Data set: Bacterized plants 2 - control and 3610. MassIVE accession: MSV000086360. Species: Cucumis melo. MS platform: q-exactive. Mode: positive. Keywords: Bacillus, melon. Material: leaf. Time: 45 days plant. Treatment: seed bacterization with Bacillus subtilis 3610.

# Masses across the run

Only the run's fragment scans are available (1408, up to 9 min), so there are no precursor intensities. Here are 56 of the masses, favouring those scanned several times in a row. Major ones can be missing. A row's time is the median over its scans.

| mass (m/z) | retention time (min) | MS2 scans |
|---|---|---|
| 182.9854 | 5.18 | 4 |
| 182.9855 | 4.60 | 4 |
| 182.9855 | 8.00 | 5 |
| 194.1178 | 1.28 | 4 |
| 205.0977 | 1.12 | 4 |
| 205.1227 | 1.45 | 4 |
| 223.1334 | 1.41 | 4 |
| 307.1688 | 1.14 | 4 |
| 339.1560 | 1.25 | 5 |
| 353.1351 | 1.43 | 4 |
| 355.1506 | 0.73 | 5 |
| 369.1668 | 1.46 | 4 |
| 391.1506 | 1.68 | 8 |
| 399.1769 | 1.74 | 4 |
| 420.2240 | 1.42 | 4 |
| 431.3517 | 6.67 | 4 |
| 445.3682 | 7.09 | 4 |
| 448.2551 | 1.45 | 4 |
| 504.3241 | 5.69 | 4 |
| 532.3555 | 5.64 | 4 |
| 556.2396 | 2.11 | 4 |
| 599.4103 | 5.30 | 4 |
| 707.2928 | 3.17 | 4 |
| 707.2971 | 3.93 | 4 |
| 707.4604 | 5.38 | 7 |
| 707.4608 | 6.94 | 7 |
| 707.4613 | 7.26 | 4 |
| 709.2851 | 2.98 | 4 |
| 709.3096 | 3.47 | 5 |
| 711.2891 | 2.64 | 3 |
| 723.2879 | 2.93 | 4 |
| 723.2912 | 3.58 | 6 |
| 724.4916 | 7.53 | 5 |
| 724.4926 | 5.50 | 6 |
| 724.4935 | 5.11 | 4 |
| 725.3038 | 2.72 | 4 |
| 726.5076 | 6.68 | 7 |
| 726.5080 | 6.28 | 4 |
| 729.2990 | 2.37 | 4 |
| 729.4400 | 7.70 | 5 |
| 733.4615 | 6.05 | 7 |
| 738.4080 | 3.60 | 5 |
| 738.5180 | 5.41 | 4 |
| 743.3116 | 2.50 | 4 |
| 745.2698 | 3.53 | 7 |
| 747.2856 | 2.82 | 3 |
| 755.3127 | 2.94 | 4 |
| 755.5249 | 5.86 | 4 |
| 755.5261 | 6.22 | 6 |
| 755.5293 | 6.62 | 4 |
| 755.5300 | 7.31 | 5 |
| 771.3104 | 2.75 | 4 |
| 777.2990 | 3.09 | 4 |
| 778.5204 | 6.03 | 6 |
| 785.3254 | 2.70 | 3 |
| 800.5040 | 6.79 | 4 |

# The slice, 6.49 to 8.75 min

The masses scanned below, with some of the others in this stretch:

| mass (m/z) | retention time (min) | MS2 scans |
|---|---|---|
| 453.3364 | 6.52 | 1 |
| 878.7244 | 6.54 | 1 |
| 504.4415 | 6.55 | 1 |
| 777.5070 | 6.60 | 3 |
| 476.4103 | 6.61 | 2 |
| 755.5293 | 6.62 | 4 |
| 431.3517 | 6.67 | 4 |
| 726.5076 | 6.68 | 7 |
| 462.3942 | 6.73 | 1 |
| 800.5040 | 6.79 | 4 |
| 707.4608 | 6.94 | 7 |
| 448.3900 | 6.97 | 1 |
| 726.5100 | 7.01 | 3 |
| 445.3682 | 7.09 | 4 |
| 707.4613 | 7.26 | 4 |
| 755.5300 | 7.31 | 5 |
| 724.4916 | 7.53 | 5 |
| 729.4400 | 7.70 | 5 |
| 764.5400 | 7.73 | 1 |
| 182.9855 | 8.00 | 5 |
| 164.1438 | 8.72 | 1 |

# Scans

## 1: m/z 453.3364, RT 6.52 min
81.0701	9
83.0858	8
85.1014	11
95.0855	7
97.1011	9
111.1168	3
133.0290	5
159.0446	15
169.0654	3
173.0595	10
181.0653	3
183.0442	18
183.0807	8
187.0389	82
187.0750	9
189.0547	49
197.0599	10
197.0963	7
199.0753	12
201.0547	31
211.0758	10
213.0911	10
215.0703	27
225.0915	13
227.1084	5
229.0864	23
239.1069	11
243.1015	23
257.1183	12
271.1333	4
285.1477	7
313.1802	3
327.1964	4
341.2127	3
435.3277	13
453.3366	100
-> Composition C30H45O3+; not identified further. Estimated probability 0.99. Likely class: Prenol lipids.
Peaks: 81.0701 C6H9+; 83.0858 C6H11+; 85.1014 C6H13+; 95.0855 C7H11+; 97.1011 C7H13+; 133.0290 C8H5O2+; 159.0446 C10H7O2+; 173.0595 C11H9O2+; 181.0653 C13H9O+; 183.0442 C12H7O2+; 183.0807 C13H11O+; 187.0389 C11H7O3+; 187.0750 C12H11O2+; 189.0547 C11H9O3+; 197.0599 C13H9O2+; 197.0963 C14H13O+; 199.0753 C13H11O2+; 201.0547 C12H9O3+; 211.0758 C14H11O2+; 213.0911 C14H13O2+; 215.0703 C13H11O3+; 225.0915 C15H13O2+; 229.0864 C14H13O3+; 239.1069 C16H15O2+; 243.1015 C15H15O3+; 257.1183 C16H17O3+; 271.1333 C17H19O3+; 285.1477 C18H21O3+; 313.1802 C20H25O3+; 327.1964 C21H27O3+; 435.3277 C30H43O2+; 453.3366 C30H45O3+ precursor

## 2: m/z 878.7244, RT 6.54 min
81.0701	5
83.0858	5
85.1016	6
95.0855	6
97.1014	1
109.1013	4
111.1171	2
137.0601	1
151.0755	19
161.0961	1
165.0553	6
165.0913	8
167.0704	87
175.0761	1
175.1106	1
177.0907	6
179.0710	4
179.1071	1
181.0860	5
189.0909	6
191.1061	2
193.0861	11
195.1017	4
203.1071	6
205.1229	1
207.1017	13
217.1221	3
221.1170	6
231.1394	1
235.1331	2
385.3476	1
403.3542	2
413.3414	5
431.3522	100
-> Composition C56H96NO6+; not identified further. Another ion of the same compound would help confirm this. Estimated probability 0.95.
Peaks: 81.0701 C6H9+; 83.0858 C6H11+; 85.1016 C6H13+; 95.0855 C7H11+; 151.0755 C9H11O2+; 165.0553 C9H9O3+; 165.0913 C10H13O2+; 167.0704 C9H11O3+; 177.0907 C11H13O2+; 179.0710 C10H11O3+; 181.0860 C10H13O3+; 189.0909 C12H13O2+; 193.0861 C11H13O3+; 203.1071 C13H15O2+; 207.1017 C12H15O3+; 221.1170 C13H17O3+; 413.3414 C28H45O2+; 431.3522 C28H47O3+

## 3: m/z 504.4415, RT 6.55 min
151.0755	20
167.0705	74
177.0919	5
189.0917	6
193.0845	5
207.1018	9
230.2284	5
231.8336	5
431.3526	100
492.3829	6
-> Tentative composition C32H58NO3+. Estimated probability 0.61.
Peaks: 151.0755 C9H11O2+; 167.0705 C9H11O3+; 177.0919 C11H13O2+; 189.0917 C12H13O2+; 207.1018 C12H15O3+; 431.3526 C28H47O3+

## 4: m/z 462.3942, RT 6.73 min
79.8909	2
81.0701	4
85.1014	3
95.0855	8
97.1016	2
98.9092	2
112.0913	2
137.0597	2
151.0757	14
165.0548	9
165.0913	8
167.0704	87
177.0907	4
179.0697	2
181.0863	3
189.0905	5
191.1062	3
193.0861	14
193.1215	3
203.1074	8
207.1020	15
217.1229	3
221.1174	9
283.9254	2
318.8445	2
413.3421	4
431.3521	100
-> Tentative composition C29H52NO3+. Another ion of the same compound would help confirm this. Estimated probability 0.89.
Peaks: 95.0855 C7H11+; 151.0757 C9H11O2+; 165.0548 C9H9O3+; 165.0913 C10H13O2+; 167.0704 C9H11O3+; 189.0905 C12H13O2+; 193.0861 C11H13O3+; 203.1074 C13H15O2+; 207.1020 C12H15O3+; 221.1174 C13H17O3+; 413.3421 C28H45O2+; 431.3521 C28H47O3+

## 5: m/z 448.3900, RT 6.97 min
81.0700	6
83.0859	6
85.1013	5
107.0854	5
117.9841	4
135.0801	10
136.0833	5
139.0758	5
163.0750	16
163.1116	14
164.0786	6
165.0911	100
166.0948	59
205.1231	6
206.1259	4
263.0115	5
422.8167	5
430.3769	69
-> By mass alone: 163.1116 C11H15O+, 139.0758 C8H11O2+, 83.0859 C6H11+, 81.0700 C6H9+. Formula: undetermined. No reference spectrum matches.

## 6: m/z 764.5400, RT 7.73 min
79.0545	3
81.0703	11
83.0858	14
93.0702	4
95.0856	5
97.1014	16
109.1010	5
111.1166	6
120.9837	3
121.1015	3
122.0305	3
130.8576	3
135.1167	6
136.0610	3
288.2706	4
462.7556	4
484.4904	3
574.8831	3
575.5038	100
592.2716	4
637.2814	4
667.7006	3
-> C40H79NO10P+; most likely C40H75O10P as [M+NH4]+. No structure assigned. Estimated probability 0.95. Likely class: Glycerophospholipids.
Peaks: 81.0703 C6H9+; 83.0858 C6H11+; 95.0856 C7H11+; 97.1014 C7H13+; 109.1010 C8H13+; 111.1166 C8H15+; 135.1167 C10H15+; 575.5038 C37H67O4+

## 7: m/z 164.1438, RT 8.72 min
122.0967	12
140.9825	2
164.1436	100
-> C11H18N+; most likely C11H17N as [M+H]+. No structure assigned. Estimated probability 0.88.
Peaks: 122.0967 C8H12N+; 164.1436 C11H18N+ precursor

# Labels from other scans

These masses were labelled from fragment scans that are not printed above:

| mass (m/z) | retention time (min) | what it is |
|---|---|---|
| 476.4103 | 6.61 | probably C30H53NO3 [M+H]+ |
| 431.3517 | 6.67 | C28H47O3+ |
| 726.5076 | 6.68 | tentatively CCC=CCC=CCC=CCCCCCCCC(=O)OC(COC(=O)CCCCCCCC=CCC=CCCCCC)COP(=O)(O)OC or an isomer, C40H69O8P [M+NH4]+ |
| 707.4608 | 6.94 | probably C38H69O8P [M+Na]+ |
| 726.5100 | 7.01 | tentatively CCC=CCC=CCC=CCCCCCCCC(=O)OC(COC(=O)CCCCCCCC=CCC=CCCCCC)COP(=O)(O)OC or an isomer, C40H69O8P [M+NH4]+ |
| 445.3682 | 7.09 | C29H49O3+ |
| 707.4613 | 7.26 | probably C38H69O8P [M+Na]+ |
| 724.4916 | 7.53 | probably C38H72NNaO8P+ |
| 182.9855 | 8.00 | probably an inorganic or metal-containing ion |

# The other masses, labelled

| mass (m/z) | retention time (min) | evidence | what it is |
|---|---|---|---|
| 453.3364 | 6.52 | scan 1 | C30H45O3+ |
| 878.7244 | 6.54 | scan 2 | probably C56H96NO6+ |
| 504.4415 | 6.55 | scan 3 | tentatively C32H58NO3+ |
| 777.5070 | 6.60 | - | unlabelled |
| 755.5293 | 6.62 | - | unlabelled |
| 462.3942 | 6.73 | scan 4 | tentatively C29H52NO3+ |
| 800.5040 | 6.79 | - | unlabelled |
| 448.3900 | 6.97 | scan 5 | unlabelled |
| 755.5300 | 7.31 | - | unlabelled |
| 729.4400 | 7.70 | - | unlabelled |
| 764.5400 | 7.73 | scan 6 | probably C40H75O10P [M+NH4]+ |
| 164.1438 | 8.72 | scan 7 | probably C11H17N [M+H]+ |